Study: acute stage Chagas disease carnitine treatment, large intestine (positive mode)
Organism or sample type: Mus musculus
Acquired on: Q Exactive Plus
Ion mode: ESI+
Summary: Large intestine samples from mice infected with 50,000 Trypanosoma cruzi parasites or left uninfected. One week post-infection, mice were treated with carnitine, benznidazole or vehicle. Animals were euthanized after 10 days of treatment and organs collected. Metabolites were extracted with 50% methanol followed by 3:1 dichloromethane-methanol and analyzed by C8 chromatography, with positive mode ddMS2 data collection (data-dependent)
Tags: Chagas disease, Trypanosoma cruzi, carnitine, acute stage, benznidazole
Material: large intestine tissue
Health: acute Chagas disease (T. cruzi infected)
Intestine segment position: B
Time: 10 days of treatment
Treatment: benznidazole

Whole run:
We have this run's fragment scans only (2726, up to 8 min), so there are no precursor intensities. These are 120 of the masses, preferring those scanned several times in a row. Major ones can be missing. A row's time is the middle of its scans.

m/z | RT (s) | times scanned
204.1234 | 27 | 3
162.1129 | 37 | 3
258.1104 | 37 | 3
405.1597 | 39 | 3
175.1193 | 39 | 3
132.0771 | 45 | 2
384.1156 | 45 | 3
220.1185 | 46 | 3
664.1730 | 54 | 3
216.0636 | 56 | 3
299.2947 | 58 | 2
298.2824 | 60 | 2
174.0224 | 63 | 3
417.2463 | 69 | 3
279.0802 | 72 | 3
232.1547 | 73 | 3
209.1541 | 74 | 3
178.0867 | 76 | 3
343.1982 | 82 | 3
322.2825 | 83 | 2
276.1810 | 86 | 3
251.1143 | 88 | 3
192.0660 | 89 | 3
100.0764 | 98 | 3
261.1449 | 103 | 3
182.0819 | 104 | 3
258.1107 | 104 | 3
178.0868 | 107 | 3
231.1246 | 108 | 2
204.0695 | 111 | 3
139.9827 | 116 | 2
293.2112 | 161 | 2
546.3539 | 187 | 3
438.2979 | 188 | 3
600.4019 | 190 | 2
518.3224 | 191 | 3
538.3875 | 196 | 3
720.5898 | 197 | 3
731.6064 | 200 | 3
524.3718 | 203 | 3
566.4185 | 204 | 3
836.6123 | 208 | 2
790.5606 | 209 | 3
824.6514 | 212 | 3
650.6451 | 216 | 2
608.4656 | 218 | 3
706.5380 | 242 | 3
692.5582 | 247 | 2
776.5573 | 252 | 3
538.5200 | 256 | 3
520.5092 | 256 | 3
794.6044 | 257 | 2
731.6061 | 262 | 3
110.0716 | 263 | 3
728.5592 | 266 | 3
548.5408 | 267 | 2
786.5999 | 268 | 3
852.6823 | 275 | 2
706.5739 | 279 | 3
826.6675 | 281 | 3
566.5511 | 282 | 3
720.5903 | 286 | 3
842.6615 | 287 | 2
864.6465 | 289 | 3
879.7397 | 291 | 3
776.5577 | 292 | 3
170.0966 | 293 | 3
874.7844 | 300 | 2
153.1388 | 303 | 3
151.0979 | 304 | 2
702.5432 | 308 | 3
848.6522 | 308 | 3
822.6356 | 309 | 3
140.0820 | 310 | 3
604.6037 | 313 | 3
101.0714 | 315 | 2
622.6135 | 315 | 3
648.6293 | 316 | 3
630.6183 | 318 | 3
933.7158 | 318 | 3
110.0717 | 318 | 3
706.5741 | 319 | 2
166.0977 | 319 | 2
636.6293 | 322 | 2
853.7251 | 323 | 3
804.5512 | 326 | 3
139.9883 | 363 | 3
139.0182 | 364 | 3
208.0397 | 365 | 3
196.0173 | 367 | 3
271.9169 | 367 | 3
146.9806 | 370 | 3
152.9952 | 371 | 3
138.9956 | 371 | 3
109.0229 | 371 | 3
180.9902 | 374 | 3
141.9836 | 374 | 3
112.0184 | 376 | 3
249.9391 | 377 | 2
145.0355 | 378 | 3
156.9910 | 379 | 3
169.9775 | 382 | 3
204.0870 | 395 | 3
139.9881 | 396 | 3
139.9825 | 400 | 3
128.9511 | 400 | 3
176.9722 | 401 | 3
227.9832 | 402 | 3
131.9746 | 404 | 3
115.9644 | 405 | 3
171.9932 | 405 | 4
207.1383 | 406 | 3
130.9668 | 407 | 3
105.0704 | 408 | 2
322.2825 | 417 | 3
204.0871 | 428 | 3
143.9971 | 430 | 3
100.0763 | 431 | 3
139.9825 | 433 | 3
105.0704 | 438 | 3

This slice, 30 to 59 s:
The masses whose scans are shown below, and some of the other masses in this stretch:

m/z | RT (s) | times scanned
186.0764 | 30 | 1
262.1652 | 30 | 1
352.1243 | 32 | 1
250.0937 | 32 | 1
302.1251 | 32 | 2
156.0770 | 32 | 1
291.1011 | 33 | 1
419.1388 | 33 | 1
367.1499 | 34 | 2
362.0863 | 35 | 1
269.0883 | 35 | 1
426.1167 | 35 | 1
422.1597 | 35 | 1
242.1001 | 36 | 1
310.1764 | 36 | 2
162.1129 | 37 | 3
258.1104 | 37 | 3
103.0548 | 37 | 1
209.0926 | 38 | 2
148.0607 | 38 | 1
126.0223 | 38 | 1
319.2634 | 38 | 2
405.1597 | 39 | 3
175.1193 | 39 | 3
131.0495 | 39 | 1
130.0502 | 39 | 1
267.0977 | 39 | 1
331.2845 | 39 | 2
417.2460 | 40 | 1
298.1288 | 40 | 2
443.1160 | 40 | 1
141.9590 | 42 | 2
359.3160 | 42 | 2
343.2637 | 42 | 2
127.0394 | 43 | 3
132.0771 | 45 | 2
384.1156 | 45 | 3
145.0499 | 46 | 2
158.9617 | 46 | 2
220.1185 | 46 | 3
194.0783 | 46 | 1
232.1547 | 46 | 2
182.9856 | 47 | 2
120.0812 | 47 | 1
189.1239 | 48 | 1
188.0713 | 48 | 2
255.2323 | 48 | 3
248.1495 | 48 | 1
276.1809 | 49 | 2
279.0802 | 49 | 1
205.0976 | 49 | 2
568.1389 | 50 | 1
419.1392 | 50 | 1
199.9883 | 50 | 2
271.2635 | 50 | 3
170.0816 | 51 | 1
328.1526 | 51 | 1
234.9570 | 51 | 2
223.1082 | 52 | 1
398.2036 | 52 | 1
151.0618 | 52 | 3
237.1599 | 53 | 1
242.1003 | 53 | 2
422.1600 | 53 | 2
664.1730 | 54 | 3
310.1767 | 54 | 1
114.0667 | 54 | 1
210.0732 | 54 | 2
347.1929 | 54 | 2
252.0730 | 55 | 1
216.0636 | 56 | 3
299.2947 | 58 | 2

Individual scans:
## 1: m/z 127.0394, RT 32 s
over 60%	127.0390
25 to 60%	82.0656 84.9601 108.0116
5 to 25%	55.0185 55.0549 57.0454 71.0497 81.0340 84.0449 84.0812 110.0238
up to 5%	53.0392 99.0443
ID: Neutral losses: CH2O2 to 81.0340. Fragments with one fitting formula: 99.0443 C5H7O2+, 81.0340 C5H5O+, 71.0497 C4H7O+, 57.0454 C2H5N2+, 55.0549 C4H7+, 55.0185 C3H3O+, 53.0392 C4H5+.

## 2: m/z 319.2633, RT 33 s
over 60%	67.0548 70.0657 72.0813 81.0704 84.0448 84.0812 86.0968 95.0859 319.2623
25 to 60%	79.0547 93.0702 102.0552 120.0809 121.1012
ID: Fragments with one fitting formula: 121.1012 C9H13+, 102.0552 C4H8NO2+, 95.0859 C7H11+, 93.0702 C7H9+, 86.0968 C5H12N+, 84.0812 C5H10N+, 84.0448 C4H6NO+, 81.0704 C6H9+, 79.0547 C6H7+, 72.0813 C4H10N+, 70.0657 C4H8N+, 67.0548 C5H7+.

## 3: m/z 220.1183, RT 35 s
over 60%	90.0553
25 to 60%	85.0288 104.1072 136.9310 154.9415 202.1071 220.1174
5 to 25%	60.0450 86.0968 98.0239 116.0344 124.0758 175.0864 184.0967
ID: Likely pantothenic acid, CC(C)(CO)C(O)C(=O)NCCC(=O)O (C9H17NO5, [M+H]+). Confidence 0.84.
Peaks:
  60.0450 C2H6NO+ (loss of C7H12O4)
  85.0288 C4H5O2+ (loss of C5H13NO3)
  86.0968 C5H12N+ (loss of C4H6O5)
  90.0553 C3H8NO2+ (loss of C6H10O3)
  98.0239 C4H4NO2+
  104.1072 C5H14NO+ (loss of C4H4O4)
  116.0344 C4H6NO3+ (*C(=O)NCCC(=O)O)
  124.0758 C7H10NO+
  184.0967 C9H14NO3+ (loss of 2 H2O)
  202.1071 C9H16NO4+ (loss of H2O)
  220.1174 C9H18NO5+ (precursor)
Structure candidates for C9H17NO5 [M+H]+, most likely first:
  pantothenic acid, CC(C)(CO)C(O)C(=O)NCCC(=O)O: 0.84
  other: 0.16

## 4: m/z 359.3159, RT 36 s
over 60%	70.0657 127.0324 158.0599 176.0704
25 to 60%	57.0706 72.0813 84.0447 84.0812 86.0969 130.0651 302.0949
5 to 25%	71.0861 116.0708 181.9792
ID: Fragments with one fitting formula: 130.0651 C9H8N+, 116.0708 C5H10NO2+, 86.0969 C5H12N+, 84.0812 C5H10N+, 84.0447 C4H6NO+, 72.0813 C4H10N+, 71.0861 C5H11+, 70.0657 C4H8N+, 57.0706 C4H9+.

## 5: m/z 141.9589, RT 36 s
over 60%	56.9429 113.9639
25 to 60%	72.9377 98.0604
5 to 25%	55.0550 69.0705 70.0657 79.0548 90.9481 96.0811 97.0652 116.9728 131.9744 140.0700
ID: Likely iron adduct ion: FeC3H4NO2+. Confidence 0.97.

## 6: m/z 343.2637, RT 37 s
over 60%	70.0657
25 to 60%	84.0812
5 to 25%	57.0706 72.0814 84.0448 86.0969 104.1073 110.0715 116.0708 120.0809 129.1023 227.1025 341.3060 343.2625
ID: Fragments with one fitting formula: 120.0809 C8H10N+, 116.0708 C5H10NO2+, 110.0715 C5H8N3+, 104.1073 C5H14NO+, 86.0969 C5H12N+, 84.0812 C5H10N+, 84.0448 C4H6NO+, 72.0814 C4H10N+, 70.0657 C4H8N+, 57.0706 C4H9+.

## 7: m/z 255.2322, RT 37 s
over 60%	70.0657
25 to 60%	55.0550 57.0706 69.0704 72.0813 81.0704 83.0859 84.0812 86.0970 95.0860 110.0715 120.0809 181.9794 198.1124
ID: Fragments with one fitting formula: 95.0860 C7H11+, 83.0859 C6H11+, 81.0704 C6H9+, 69.0704 C5H9+, 57.0706 C4H9+, 55.0550 C4H7+.

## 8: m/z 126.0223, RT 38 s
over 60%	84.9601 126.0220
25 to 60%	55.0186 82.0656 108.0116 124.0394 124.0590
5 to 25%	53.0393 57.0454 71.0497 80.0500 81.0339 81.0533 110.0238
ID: The ion is C2H8NO3S+. Some main peaks are unassigned, so the spectrum may be mixed.

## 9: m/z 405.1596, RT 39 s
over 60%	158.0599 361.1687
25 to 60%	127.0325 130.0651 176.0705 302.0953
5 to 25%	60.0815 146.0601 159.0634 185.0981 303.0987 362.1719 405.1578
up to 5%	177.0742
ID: Candidate ion formulas, none certain: C19H25N4O4S+ 0.62. The first would be C19H24N4O4S as [M+H]+. If C19H25N4O4S+: fragments: 361.1687 C18H25N4O2S+, 302.0953 C15H16N3O2S+, 176.0705 C10H10NO2+, 158.0599 C10H8NO+, 146.0601 C9H8NO+, 130.0651 C9H8N+, 127.0325 C5H7N2S+, 60.0815 C3H10N+.

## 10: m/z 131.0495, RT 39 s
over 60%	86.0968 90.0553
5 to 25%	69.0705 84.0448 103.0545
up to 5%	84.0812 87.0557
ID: Neutral losses: CO to 103.0545. Fragments with one fitting formula: 103.0545 C8H7+, 69.0705 C5H9+.

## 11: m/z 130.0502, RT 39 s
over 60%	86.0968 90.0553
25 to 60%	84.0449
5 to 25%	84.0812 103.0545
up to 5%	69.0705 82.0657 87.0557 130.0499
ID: The ion is C5H8NO3+. Some main peaks are unassigned, so the spectrum may be mixed.

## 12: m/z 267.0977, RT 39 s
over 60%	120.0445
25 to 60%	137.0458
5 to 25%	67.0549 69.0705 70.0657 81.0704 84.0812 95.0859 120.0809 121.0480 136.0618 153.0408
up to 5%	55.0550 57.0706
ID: Likely Aminobenzoyl-glutamate, Nc1ccc(C(=O)NC(CCC(=O)O)C(=O)O)cc1 (C12H14N2O5, [M+H]+). Confidence 0.72. Class: Carboxylic acids and derivatives.
Peaks:
  55.0550 C4H7+
  57.0706 C4H9+
  67.0549 C5H7+
  69.0705 C5H9+ (loss of C7H6N2O5)
  70.0657 C4H8N+ (loss of C8H7NO5)
  81.0704 C6H9+ (loss of C6H6N2O5)
  84.0812 C5H10N+ (loss of C7H5NO5)
  95.0859 C7H11+ (loss of C5H4N2O5)
  120.0445 C7H6NO+ (*C(=O)c1ccc(N)cc1)
  120.0809 C8H10N+ (loss of C4H5NO5)
  137.0458 C4H9O5+ (loss of C8H6N2)
Structure candidates for C12H14N2O5 [M+H]+, most likely first:
  Aminobenzoyl-glutamate, Nc1ccc(C(=O)NC(CCC(=O)O)C(=O)O)cc1: 0.72
  other: 0.28

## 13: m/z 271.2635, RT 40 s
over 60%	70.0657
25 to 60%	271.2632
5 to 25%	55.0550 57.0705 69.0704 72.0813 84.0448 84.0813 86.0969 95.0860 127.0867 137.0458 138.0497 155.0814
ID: Fragments with one fitting formula: 70.0657 C4H8N+, 69.0704 C5H9+, 57.0705 C4H9+, 55.0550 C4H7+.

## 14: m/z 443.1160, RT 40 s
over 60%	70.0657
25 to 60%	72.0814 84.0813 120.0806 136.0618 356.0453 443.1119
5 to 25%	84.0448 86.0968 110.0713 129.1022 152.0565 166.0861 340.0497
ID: Fragments with one fitting formula: 120.0806 C8H10N+, 110.0713 C5H8N3+, 86.0968 C5H12N+, 84.0813 C5H10N+, 84.0448 C4H6NO+, 72.0814 C4H10N+, 70.0657 C4H8N+.

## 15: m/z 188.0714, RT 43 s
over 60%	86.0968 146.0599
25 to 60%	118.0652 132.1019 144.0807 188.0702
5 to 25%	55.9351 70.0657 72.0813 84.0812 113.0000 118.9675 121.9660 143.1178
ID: Ion formula probably C11H10NO2+.

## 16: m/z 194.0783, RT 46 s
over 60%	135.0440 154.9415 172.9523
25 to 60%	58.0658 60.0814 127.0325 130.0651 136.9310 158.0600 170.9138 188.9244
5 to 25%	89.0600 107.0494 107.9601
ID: Ion formula probably C8H13NNaO3+. Another ion of the same compound would help confirm this.

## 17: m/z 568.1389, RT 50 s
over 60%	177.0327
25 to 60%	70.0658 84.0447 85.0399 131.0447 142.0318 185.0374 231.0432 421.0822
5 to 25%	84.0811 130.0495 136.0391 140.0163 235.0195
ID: Candidate ion formulas, none certain: C27H26N3O9S+ 0.19; C21H25F3N3O12+ 0.14. Fragments with one fitting formula: 130.0495 C5H8NO3+, 85.0399 C3H5N2O+, 84.0811 C5H10N+, 84.0447 C4H6NO+, 70.0658 C4H8N+.

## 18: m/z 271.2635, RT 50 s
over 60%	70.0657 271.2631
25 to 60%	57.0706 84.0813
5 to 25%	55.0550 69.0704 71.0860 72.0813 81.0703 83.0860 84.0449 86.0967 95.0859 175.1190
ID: Fragments with one fitting formula: 83.0860 C6H11+, 71.0860 C5H11+, 70.0657 C4H8N+, 69.0704 C5H9+, 57.0706 C4H9+, 55.0550 C4H7+.

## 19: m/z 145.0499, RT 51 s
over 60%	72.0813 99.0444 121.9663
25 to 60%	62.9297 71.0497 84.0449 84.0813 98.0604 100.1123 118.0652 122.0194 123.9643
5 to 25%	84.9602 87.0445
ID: Neutral losses: CH2O2 to 99.0444, C2H2O3 to 71.0497. Fragments with one fitting formula: 99.0444 C5H7O2+, 87.0445 C4H7O2+, 84.0449 C4H6NO+, 71.0497 C4H7O+.

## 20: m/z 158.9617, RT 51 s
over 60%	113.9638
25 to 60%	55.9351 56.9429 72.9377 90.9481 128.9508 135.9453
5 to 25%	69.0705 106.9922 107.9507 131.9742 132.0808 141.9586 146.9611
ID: Likely salt cluster ion. Confidence 0.80.

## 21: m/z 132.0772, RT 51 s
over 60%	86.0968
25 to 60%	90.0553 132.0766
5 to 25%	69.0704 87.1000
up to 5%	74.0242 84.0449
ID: The ion is C4H10N3O2+. Some main peaks are unassigned, so the spectrum may be mixed.

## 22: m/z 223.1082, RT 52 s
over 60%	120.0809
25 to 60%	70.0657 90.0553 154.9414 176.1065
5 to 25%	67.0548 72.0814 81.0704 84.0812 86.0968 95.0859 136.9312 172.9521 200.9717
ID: Ion formula probably C11H15N2O3+. Confidence 0.74.
Peaks:
  67.0548 C5H7+ (loss of C6H8N2O3)
  70.0657 C4H8N+ (loss of C7H7NO3)
  72.0814 C4H10N+ (loss of C7H5NO3)
  81.0704 C6H9+ (loss of C5H6N2O3)
  84.0812 C5H10N+ (loss of C6H5NO3)
  86.0968 C5H12N+ (loss of C6H3NO3)
  90.0553 C3H8NO2+ (loss of C8H7NO)
  95.0859 C7H11+ (loss of C4H4N2O3)
  120.0809 C8H10N+ (loss of C3H5NO3)
Structure candidates for C11H14N2O3 [M+H]+, most likely first:
  Glycyl-phenylalanine, NCC(=O)NC(Cc1ccccc1)C(=O)O: 0.28
  other: 0.72

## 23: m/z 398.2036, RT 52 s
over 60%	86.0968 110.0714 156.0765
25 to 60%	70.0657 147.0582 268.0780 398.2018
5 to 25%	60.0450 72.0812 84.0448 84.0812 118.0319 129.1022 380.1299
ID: Ion formula probably C17H28N5O6+. Confidence 0.66.
Peaks:
  60.0450 C2H6NO+
  70.0657 C4H8N+
  72.0812 C4H10N+
  84.0448 C4H6NO+
  84.0812 C5H10N+
  86.0968 C5H12N+
  110.0714 C5H8N3+
  129.1022 C6H13N2O+
  156.0765 C6H10N3O2+
  398.2018 C17H28N5O6+ (precursor)

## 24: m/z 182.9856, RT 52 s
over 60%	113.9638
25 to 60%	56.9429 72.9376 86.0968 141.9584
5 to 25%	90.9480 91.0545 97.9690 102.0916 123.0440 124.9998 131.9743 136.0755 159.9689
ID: Likely iron adduct ion: FeC5H7N2O2+. Confidence 0.93.

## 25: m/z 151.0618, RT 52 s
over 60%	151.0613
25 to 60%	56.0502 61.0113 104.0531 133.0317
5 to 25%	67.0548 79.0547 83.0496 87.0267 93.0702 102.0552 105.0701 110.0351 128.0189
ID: The ion is C6H7N4O+.

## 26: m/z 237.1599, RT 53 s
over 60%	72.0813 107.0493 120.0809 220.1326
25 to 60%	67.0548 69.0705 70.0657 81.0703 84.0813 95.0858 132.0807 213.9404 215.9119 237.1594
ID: Ion formula probably C13H21N2O2+. Confidence 0.80.
Peaks:
  67.0548 C5H7+ (loss of C8H14N2O2)
  69.0705 C5H9+ (loss of C8H12N2O2)
  70.0657 C4H8N+ (loss of C9H13NO2)
  72.0813 C4H10N+ (loss of C9H11NO2)
  81.0703 C6H9+ (loss of C7H12N2O2)
  84.0813 C5H10N+ (loss of C8H11NO2)
  95.0858 C7H11+ (loss of C6H10N2O2)
  107.0493 C7H7O+ (loss of C6H14N2O)
  120.0809 C8H10N+ (loss of C5H11NO2)
  132.0807 C9H10N+ (loss of C4H11NO2)
  237.1594 C13H21N2O2+ (precursor)
Structure candidates for C13H20N2O2 [M+H]+, most likely first:
  N-(4-aminobutyl)-3-(4-hydroxyphenyl)propanimidic acid, NCCCCNC(=O)CCc1ccc(O)cc1: 0.34
  other: 0.66

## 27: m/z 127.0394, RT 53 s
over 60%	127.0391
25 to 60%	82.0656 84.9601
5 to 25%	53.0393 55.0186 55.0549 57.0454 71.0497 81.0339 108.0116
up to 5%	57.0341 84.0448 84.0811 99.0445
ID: Ion formula probably C6H7O3+. A better scan would help confirm this.

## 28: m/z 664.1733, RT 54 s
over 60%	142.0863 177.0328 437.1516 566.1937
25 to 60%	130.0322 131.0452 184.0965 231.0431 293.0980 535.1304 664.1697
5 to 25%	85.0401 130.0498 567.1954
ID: Neutral losses: C5H7NO3 to 535.1304. Fragments with one fitting formula: 130.0498 C5H8NO3+, 85.0401 C3H5N2O+.

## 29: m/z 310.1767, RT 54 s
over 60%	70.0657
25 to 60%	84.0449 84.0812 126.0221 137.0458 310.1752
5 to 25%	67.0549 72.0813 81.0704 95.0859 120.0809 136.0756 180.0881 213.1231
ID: [M+H]+ of C15H23N3O4; a weak lead is Pro-Pro-Pro, O=C(O)C1CCCN1C(=O)C1CCCN1C(=O)C1CCCN1 or something close to it. Confidence 0.69. Class: Polypeptides.
Peaks:
  67.0549 C5H7+
  70.0657 C4H8N+
  72.0813 C4H10N+
  81.0704 C6H9+
  84.0449 C4H6NO+
  84.0812 C5H10N+
  95.0859 C7H11+
  120.0809 C8H10N+ (loss of C7H14N2O4)
  136.0756 C8H10NO+ (loss of C7H14N2O3)
  213.1231 C10H17N2O3+ (loss of C5H7NO)
  310.1752 C15H24N3O4+ (precursor)

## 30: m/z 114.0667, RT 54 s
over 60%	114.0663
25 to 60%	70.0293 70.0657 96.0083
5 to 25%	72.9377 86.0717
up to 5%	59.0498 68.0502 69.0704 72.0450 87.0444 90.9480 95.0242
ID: Likely Creatinine, CN1CC(=O)NC1=N or a close isomer (C4H7N3O, [M+H]+).

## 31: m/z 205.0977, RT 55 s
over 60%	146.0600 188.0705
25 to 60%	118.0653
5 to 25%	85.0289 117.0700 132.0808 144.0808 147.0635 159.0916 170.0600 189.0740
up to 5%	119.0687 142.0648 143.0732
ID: Tryptophan, C11H12N2O2, [M+H]+, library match (level 2). SMILES NC(Cc1c[nH]c2ccccc12)C(=O)O. Class: Indoles and derivatives.
Peaks:
  117.0700 C9H9+ (loss of C2H4N2O2)
  118.0653 C8H8N+ (*c1c[nH]c2ccccc12)
  132.0808 C9H10N+ (*Cc1c[nH]c2ccccc12)
  142.0648 C10H8N+ (loss of CH5NO2)
  144.0808 C10H10N+ (loss of CH3NO2)
  146.0600 C9H8NO+ (loss of C2H5NO)
  159.0916 C10H11N2+ tryptophan immonium
  170.0600 C11H8NO+ (loss of H2O + NH3)
  188.0705 C11H10NO2+ (loss of NH3)

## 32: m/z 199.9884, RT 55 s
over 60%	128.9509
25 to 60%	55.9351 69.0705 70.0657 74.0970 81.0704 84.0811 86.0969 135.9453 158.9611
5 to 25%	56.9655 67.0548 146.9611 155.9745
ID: Likely inorganic or metal-containing ion. Confidence 0.80.

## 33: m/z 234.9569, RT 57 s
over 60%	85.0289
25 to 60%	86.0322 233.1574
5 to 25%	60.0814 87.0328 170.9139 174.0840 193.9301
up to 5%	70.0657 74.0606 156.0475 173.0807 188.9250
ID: Likely inorganic or metal-containing ion. A better scan would help confirm this. Confidence 0.78.

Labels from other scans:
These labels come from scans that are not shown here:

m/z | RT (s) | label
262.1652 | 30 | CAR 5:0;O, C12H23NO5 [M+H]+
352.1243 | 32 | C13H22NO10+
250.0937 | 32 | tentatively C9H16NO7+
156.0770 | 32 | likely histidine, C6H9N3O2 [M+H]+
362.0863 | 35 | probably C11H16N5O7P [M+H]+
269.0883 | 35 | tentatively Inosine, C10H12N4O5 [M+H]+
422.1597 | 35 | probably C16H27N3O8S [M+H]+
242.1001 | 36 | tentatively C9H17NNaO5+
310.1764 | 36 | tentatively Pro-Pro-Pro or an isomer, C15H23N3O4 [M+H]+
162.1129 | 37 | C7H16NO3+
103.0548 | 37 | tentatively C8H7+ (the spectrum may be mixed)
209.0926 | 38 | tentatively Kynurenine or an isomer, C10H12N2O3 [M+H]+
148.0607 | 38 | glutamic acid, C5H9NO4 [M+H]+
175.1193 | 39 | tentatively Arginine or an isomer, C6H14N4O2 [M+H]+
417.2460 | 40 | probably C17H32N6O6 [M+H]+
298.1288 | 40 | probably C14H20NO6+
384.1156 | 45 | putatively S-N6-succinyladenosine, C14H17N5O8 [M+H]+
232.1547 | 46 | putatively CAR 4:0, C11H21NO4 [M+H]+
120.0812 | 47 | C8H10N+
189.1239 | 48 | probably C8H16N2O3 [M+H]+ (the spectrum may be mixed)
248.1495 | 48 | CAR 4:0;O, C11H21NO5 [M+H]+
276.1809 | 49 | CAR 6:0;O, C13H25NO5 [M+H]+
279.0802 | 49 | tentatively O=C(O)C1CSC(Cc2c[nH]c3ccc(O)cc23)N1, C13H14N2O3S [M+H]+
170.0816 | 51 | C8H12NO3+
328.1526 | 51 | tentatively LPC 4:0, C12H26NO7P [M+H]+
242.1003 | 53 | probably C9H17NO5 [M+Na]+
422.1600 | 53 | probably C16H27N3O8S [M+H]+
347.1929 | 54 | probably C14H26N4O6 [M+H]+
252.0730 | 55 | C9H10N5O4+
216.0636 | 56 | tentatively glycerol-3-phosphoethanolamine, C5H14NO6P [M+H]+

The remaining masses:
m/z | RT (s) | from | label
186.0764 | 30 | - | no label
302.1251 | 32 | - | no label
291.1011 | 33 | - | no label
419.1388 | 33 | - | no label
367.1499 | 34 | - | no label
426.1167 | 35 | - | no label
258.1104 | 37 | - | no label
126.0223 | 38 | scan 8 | probably C2H8NO3S+ (the spectrum may be mixed)
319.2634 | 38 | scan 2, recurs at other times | no label (perhaps background, or a peak's tail)
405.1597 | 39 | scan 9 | no label
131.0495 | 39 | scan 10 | no label
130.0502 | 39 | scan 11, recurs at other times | probably C5H8NO3+ (the spectrum may be mixed) (perhaps background, or a peak's tail)
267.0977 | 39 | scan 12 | likely Aminobenzoyl-glutamate, C12H14N2O5 [M+H]+
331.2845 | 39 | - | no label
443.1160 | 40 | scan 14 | no label
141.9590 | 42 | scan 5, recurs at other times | probably an iron adduct ion (perhaps background, or a peak's tail)
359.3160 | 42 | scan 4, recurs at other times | no label (perhaps background, or a peak's tail)
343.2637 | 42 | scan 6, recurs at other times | no label (perhaps background, or a peak's tail)
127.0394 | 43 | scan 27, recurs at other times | tentatively C6H7O3+ (perhaps background, or a peak's tail)
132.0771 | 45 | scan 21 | probably C4H10N3O2+ (the spectrum may be mixed)
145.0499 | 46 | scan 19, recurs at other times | no label (perhaps background, or a peak's tail)
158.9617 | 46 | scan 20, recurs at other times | probably a salt cluster ion (perhaps background, or a peak's tail)
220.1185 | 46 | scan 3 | likely pantothenic acid, C9H17NO5 [M+H]+
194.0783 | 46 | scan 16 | tentatively C8H13NNaO3+
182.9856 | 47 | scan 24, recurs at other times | probably an iron adduct ion (perhaps background, or a peak's tail)
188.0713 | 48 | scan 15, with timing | probably [M+H-NH3]+ of the molecule that gives 205.0976 (putatively Tryptophan)
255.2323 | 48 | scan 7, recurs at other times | no label (perhaps background, or a peak's tail)
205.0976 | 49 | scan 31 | putatively Tryptophan, C11H12N2O2 [M+H]+
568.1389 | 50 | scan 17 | no label
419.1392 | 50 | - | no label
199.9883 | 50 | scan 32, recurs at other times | probably an inorganic or metal-containing ion (perhaps background, or a peak's tail)
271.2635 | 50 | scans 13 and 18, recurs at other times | no label (perhaps background, or a peak's tail)
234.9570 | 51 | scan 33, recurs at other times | probably an inorganic or metal-containing ion (perhaps background, or a peak's tail)
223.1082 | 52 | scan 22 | tentatively C11H15N2O3+
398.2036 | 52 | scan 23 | tentatively C17H28N5O6+
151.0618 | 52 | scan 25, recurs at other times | probably C6H7N4O+ (perhaps background, or a peak's tail)
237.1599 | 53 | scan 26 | tentatively C13H21N2O2+
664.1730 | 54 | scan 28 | no label
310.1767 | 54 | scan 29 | tentatively Pro-Pro-Pro or an isomer, C15H23N3O4 [M+H]+
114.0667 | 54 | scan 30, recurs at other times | likely Creatinine or an isomer, C4H7N3O [M+H]+ (perhaps background, or a peak's tail)
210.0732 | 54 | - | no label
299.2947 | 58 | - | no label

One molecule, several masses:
- At 49 s, 2 masses probably come from one molecule, putatively Tryptophan (C11H12N2O2): 205.0976 [M+H]+ and 188.0713 [M+H-NH3]+.